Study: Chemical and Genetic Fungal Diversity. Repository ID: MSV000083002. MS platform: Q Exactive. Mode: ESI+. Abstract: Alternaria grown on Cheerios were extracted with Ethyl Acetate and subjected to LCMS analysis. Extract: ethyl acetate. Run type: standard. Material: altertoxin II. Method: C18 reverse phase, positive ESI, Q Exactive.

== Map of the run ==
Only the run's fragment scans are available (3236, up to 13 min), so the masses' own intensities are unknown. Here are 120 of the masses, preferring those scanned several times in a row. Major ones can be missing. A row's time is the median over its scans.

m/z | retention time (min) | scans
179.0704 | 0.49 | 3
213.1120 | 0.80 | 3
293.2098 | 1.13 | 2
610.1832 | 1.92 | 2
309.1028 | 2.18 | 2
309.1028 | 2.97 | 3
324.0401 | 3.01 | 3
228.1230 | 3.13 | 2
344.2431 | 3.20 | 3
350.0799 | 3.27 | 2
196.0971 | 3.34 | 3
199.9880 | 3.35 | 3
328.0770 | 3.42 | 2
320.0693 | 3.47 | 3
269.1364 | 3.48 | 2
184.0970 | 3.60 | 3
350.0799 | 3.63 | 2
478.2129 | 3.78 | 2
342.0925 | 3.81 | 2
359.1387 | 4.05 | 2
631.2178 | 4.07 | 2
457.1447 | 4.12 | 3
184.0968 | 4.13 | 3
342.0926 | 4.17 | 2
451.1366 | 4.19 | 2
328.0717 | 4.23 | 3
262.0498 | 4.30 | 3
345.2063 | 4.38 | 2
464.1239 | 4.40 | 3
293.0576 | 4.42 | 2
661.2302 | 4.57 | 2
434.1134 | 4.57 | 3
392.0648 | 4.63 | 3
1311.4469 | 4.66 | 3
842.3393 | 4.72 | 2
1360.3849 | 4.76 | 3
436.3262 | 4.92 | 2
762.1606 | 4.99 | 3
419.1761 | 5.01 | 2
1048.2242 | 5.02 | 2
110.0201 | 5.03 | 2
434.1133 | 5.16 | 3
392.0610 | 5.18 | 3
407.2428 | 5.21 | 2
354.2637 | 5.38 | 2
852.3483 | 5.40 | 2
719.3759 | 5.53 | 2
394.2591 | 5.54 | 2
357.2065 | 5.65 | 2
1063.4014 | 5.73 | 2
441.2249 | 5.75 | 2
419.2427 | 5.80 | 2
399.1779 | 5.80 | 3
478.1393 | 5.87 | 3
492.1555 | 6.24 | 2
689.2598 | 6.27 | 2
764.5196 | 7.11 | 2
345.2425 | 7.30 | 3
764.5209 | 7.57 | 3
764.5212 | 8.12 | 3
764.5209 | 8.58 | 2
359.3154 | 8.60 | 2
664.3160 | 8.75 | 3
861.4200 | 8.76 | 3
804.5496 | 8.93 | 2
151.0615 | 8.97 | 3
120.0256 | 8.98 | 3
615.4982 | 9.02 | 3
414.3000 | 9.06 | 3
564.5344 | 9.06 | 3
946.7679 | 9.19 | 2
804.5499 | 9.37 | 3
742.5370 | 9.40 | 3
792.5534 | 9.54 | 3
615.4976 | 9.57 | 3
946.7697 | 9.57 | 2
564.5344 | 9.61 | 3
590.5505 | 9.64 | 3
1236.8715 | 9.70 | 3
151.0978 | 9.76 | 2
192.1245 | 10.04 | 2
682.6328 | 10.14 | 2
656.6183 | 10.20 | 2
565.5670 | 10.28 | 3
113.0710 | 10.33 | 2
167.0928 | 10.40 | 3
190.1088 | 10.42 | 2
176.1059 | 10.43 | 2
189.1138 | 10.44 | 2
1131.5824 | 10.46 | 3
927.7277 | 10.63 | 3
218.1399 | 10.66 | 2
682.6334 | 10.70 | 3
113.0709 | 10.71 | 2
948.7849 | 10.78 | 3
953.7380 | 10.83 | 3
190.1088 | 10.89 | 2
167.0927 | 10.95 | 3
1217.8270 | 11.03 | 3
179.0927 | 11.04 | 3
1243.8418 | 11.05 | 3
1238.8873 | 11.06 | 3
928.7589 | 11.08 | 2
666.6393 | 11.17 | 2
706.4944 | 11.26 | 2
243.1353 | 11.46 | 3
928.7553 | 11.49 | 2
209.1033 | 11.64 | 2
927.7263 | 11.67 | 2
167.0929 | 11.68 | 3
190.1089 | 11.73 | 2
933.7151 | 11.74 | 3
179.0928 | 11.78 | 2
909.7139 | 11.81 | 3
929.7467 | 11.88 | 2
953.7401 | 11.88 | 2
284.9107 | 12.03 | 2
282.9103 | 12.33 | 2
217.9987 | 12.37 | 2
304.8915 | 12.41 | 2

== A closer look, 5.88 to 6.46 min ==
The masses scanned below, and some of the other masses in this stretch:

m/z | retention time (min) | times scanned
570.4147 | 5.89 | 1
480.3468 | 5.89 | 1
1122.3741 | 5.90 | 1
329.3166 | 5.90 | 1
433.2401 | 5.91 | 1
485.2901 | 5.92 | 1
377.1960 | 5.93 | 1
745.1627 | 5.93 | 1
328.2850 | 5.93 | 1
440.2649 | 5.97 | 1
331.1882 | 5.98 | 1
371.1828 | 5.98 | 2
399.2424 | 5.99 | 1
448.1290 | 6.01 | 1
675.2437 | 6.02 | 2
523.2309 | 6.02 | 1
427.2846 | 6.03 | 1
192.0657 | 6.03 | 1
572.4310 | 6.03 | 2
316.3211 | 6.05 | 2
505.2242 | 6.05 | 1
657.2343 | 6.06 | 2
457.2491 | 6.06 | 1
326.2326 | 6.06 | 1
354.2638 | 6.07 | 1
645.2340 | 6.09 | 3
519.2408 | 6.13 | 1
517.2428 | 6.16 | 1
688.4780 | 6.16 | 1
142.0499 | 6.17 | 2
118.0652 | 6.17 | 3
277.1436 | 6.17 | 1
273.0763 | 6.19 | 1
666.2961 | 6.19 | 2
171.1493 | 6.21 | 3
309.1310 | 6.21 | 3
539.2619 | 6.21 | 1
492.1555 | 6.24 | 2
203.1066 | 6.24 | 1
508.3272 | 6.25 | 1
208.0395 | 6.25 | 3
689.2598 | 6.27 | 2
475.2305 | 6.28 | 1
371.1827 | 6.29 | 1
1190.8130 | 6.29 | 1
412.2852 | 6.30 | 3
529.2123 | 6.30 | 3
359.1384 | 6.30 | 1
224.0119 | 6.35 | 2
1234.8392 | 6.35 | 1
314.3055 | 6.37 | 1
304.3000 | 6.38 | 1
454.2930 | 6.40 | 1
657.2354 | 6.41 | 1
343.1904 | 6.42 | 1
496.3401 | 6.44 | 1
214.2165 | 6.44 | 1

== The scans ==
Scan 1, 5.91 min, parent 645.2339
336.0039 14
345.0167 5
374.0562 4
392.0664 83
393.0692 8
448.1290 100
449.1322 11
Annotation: Ion formula probably C33H39O13+. What was isolated is the M+2 isotope of that ion.

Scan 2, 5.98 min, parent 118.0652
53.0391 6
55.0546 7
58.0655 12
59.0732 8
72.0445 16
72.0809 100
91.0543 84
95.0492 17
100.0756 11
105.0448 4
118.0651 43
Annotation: Ion formula probably C8H8N+.

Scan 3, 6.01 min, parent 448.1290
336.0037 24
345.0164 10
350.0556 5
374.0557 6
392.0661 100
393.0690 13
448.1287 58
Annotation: Likely metal adduct ion. (p = 0.50)

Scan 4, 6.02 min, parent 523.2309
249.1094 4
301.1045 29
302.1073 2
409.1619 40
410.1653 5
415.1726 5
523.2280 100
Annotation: Ion C28H36NaO8+, likely [M+Na]+ of C28H36O8; structure open. (p = 0.97).
Assigned peaks:
249.1094 = C12H18NaO4+
301.1045 = C15H18NaO5+
409.1619 = C22H26NaO6+
415.1726 = C21H28NaO7+
523.2280 = C28H36NaO8+ (precursor)

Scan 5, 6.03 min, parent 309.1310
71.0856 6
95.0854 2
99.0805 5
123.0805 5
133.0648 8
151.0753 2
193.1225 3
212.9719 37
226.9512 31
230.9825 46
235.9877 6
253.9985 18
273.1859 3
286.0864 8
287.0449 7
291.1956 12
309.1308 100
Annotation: Ion formula probably C14H22NaO6+. This scan alone may not settle the call. Much of the strong signal is not assigned to this ion.

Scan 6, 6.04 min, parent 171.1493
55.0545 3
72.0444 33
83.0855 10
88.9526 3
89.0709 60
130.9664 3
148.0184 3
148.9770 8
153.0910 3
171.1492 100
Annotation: [M+H]+ of C9H18N2O; best candidate, uncertain: 3-Cyclohexyl-1,1-dimethylurea, CN(C)C(=O)NC1CCCCC1. (p = 0.64).
Assigned peaks:
55.0545 = C4H7+
72.0444 = C3H6NO+ loss of C6H13N
83.0855 = C6H11+ loss of C3H8N2O
89.0709 = C3H9N2O+ loss of C6H10
171.1492 = C9H19N2O+ (precursor)
Candidates for C9H18N2O [M+H]+, with the chance of each:
3-Cyclohexyl-1,1-dimethylurea, CN(C)C(=O)NC1CCCCC1 (64%)
none of these (36%)

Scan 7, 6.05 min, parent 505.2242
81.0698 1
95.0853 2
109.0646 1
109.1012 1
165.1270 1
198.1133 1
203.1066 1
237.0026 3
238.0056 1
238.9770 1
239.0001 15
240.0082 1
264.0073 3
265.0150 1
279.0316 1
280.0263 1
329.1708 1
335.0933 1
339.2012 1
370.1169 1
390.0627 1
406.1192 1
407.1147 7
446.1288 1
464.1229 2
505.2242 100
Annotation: By mass alone: 95.0853 C7H11+, 81.0698 C6H9+. Formula: undetermined. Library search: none.

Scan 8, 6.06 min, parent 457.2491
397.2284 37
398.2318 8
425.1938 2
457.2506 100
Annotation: Ion formula probably C29H33N2O3+. (p = 0.71).
Assigned peaks:
397.2284 = C27H29N2O+ loss of C2H4O2
457.2506 = C29H33N2O3+ (precursor)

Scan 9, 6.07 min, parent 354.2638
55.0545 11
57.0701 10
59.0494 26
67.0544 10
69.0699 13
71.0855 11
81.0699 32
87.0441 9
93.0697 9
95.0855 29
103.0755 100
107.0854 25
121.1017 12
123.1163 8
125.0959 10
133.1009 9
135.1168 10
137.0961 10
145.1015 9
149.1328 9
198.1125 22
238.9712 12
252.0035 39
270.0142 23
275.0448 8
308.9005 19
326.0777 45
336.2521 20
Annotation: A weak lead: FA 18:2;O amide of glycine, C20H35NO4, [M+H]+. (p = 0.55).
Assigned peaks:
55.0545 = C4H7+
57.0701 = C4H9+
59.0494 = C3H7O+
67.0544 = C5H7+
69.0699 = C5H9+
71.0855 = C5H11+
81.0699 = C6H9+
87.0441 = C4H7O2+
93.0697 = C7H9+
95.0855 = C7H11+
103.0755 = C5H11O2+
107.0854 = C8H11+
121.1017 = C9H13+
123.1163 = C9H15+
125.0959 = C8H13O+
133.1009 = C10H13+
135.1168 = C10H15+
137.0961 = C9H13O+
145.1015 = C11H13+
149.1328 = C11H17+
198.1125 = C10H16NO3+

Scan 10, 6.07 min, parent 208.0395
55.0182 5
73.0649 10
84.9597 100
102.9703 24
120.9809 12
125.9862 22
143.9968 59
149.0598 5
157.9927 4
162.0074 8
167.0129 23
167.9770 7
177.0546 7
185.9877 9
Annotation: Probably not a sample metabolite as such: calcium adduct ion, CaC7H10N3O2+. (p = 0.63)

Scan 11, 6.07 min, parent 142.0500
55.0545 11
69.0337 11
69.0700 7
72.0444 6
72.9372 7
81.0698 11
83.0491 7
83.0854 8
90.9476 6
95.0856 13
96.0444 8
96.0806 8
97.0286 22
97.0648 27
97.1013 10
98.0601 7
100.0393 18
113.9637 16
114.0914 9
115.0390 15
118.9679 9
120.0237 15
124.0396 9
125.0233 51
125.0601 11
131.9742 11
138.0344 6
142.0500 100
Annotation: The ion is C6H8NO3+. This scan alone may not settle the call.

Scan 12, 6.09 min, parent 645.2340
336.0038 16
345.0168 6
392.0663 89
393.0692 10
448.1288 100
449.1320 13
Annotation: Ion formula probably C33H39O13+. What was isolated is the M+2 isotope of that ion.

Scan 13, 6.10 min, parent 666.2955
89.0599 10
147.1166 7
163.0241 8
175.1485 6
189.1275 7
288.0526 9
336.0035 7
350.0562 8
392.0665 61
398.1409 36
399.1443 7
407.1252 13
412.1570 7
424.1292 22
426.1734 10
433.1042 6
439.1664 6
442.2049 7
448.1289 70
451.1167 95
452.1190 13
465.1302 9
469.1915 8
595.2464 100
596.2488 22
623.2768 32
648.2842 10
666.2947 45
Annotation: By mass alone: 147.1166 C11H15+, 89.0599 C4H9O2+. Formula: undetermined. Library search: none.

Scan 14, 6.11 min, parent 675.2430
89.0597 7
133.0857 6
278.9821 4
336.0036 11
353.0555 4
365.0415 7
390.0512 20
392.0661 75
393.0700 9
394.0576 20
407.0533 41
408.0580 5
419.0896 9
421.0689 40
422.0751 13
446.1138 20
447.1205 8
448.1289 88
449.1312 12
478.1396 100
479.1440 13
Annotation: By mass alone: 133.0857 C6H13O3+, 89.0597 C4H9O2+. Formula: undetermined. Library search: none.

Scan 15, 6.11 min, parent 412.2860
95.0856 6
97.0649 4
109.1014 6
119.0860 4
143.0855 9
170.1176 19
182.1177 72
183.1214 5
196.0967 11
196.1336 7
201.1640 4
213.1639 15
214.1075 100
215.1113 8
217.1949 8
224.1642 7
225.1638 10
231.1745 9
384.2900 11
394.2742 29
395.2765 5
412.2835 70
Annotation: The ion is C26H38NO3+. (p = 0.99). Class: Prenol lipids.
Assigned peaks:
95.0856 = C7H11+
97.0649 = C6H9O+
109.1014 = C8H13+
119.0860 = C9H11+
143.0855 = C11H11+
170.1176 = C9H16NO2+
182.1177 = C10H16NO2+
196.0967 = C10H14NO3+
196.1336 = C11H18NO2+
201.1640 = C15H21+
213.1639 = C16H21+
217.1949 = C16H25+
224.1642 = C13H22NO2+
225.1638 = C17H21+
231.1745 = C16H23O+
384.2900 = C25H38NO2+ loss of CO
394.2742 = C26H36NO2+ loss of H2O
412.2835 = C26H38NO3+ (precursor)

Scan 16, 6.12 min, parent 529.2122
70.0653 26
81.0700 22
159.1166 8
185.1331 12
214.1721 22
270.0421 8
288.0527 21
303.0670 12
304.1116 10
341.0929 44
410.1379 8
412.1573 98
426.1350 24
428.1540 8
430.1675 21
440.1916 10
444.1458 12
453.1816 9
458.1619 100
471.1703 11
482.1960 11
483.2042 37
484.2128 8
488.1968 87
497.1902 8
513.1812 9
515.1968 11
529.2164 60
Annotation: Ranked ion formulas (unconfirmed): C34H29N2O4+ 0.85. The first would be C34H28N2O4 as [M+H]+. Under C34H29N2O4+: assigned ions: 515.1968 C33H27N2O4+, 513.1812 C33H25N2O4+, 471.1703 C31H23N2O3+, 453.1816 C28H25N2O4+, 410.1379 C26H20NO4+, 341.0929 C21H13N2O3+, 304.1116 C23H14N+, 185.1331 C14H17+, 159.1166 C12H15+, 81.0700 C6H9+, 70.0653 C4H8N+. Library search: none.

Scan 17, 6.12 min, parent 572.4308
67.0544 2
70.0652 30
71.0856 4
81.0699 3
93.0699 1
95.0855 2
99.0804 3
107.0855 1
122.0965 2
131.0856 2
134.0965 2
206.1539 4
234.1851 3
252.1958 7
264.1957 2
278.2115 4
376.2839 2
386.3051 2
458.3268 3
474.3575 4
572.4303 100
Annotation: Ion formula probably C35H58NO5+. (p = 0.78).
Assigned peaks:
67.0544 = C5H7+
70.0652 = C4H8N+
71.0856 = C5H11+
81.0699 = C6H9+
93.0699 = C7H9+
95.0855 = C7H11+
99.0804 = C6H11O+
107.0855 = C8H11+
122.0965 = C8H12N+
131.0856 = C10H11+
134.0965 = C9H12N+
206.1539 = C13H20NO+
234.1851 = C15H24NO+
252.1958 = C15H26NO2+
264.1957 = C16H26NO2+
278.2115 = C17H28NO2+
376.2839 = C23H38NO3+
386.3051 = C25H40NO2+
458.3268 = C28H44NO4+
474.3575 = C29H48NO4+ loss of C6H10O
572.4303 = C35H58NO5+ (precursor)

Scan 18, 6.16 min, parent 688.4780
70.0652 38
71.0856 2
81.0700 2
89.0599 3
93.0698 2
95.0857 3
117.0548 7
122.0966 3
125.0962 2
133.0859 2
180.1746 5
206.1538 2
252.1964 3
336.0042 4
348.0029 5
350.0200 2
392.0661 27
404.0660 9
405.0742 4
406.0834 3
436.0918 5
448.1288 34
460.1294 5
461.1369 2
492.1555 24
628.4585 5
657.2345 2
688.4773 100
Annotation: Neutral losses: C2H4O2 to 628.4585. By mass alone: 133.0859 C6H13O3+, 125.0962 C8H13O+, 122.0966 C8H12N+, 117.0548 C5H9O3+, 95.0857 C7H11+, 93.0698 C7H9+, 89.0599 C4H9O2+, 81.0700 C6H9+, 71.0856 C5H11+, 70.0652 C4H8N+. Formula: undetermined. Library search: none.

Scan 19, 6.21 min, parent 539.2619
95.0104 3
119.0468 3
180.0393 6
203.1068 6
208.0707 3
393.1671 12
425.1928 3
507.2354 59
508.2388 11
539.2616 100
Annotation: Ion C29H40NaO8+, likely [M+Na]+ of C29H40O8; structure open. (p = 0.97).
Assigned peaks:
95.0104 = C3H4NaO2+
119.0468 = C6H8NaO+
203.1068 = C13H15O2+
393.1671 = C22H26NaO5+
425.1928 = C23H30NaO6+
507.2354 = C28H36NaO7+ loss of CH4O
539.2616 = C29H40NaO8+ (precursor)

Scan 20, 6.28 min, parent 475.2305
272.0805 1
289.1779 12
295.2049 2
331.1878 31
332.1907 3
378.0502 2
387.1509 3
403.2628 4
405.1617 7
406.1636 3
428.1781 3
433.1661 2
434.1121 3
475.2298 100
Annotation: Ion formula probably C24H36NaO8+. (p = 0.61).
Assigned peaks:
289.1779 = C16H26NaO3+
295.2049 = C21H27O+
331.1878 = C18H28NaO4+
475.2298 = C24H36NaO8+ (precursor)

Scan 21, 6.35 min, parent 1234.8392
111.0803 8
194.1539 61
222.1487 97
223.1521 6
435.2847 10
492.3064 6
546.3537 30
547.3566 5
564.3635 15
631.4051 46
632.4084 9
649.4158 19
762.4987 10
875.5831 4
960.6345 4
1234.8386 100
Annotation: Ion C62H112N11O14+, likely [M+H]+ of C62H111N11O14; structure open. (p = 0.90). Class: Peptidomimetics.
Assigned peaks:
111.0803 = C7H11O+
194.1539 = C12H20NO+
222.1487 = C13H20NO2+
435.2847 = C24H39N2O5+
492.3064 = C26H42N3O6+
960.6345 = C45H86N9O13+
1234.8386 = C62H112N11O14+ (precursor)
Candidates for C62H111N11O14 [M+H]+, with the chance of each:
CCC(=O)CC(O)CC(C)CC(NC(=O)C1CC(C)CN1C(=O)C=CC(C)CC)C(=O)NC(C(=O)NC(C)(C)C(=O)NC(CC(C)C)C(=O)NC(CC(C)C)C(=O)NC(C)(C)C(=O)NC(C)(C)C(=O)NCCC(=O)NC(C)CCCON)C(O)C(C)C (12%)
Leucinostatin K, CCC(=O)CC(O)CC(C)CC(NC(=O)C1CC(C)CN1C(=O)C=CC(C)CC)C(=O)NC(C(=O)NC(C)(C)C(=O)NC(CC(C)C)C(=O)NC(CC(C)C)C(=O)NC(C)(C)C(=O)NC(C)(C)C(=O)NCCC(=O)NC(C)C[N+](C)(C)[O-])C(O)C(C)C (6%)
none of these (82%)

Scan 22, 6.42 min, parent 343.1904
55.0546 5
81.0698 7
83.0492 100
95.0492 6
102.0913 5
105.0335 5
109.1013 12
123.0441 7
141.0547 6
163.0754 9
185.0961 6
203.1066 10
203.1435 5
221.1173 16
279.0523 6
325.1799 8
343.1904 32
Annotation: The ion is C21H27O4+. (p = 1.00).
Assigned peaks:
55.0546 = C4H7+
81.0698 = C6H9+
83.0492 = C5H7O+
95.0492 = C6H7O+
105.0335 = C7H5O+
109.1013 = C8H13+
123.0441 = C7H7O2+
141.0547 = C7H9O3+
163.0754 = C10H11O2+
185.0961 = C13H13O+
203.1066 = C13H15O2+
203.1435 = C14H19O+
221.1173 = C13H17O3+
325.1799 = C21H25O3+ loss of H2O
343.1904 = C21H27O4+ (precursor)

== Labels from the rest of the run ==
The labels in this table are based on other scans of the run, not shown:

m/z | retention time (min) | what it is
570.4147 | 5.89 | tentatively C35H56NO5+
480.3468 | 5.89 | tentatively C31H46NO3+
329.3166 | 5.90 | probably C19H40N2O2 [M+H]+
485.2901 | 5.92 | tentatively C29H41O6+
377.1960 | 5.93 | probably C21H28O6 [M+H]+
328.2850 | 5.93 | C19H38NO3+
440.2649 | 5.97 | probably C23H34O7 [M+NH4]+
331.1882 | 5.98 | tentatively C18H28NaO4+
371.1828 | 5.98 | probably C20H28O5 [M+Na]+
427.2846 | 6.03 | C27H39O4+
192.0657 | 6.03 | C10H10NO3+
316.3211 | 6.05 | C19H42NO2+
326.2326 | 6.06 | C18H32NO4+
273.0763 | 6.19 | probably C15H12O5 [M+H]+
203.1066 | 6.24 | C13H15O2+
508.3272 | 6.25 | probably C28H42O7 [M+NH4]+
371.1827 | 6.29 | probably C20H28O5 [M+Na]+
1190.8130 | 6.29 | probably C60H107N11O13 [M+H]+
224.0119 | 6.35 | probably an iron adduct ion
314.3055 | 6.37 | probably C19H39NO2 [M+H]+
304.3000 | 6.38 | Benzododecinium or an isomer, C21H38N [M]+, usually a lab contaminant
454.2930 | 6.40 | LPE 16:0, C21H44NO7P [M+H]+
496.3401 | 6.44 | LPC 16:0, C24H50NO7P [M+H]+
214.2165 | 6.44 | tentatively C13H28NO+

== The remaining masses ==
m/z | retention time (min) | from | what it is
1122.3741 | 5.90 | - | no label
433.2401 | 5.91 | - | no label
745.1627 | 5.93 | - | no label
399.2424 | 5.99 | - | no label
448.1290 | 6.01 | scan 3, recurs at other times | probably a metal adduct ion (perhaps background, or a peak's tail)
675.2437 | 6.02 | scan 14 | no label
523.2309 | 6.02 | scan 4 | probably C28H36O8 [M+Na]+
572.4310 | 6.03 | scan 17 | tentatively C35H58NO5+
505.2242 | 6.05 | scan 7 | no label
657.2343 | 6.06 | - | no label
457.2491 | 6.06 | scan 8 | tentatively C29H33N2O3+
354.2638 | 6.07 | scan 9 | tentatively FA 18:2;O amide of glycine, C20H35NO4 [M+H]+
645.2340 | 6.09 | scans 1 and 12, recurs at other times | perhaps an isotope peak of C33H39O13+ (perhaps background, or a peak's tail)
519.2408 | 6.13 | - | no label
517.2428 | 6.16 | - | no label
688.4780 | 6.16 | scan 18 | no label
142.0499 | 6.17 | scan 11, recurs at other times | probably C6H8NO3+ (perhaps background, or a peak's tail)
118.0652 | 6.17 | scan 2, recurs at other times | tentatively C8H8N+ (perhaps background, or a peak's tail)
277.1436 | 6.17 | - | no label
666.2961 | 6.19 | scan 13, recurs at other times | no label (perhaps background, or a peak's tail)
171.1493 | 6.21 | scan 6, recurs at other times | tentatively 3-Cyclohexyl-1,1-dimethylurea, C9H18N2O [M+H]+ (perhaps background, or a peak's tail)
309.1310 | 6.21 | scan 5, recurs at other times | tentatively C14H22NaO6+ (the spectrum may be mixed) (perhaps background, or a peak's tail)
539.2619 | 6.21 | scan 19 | probably C29H40O8 [M+Na]+
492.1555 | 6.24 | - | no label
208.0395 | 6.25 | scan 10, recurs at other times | probably a calcium adduct ion (perhaps background, or a peak's tail)
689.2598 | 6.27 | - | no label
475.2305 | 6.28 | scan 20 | tentatively C24H36NaO8+
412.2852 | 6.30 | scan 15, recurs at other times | C26H38NO3+ (perhaps background, or a peak's tail)
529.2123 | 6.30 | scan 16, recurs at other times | no label (perhaps background, or a peak's tail)
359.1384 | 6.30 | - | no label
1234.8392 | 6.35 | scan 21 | probably C62H111N11O14 [M+H]+
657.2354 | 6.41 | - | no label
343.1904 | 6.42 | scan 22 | C21H27O4+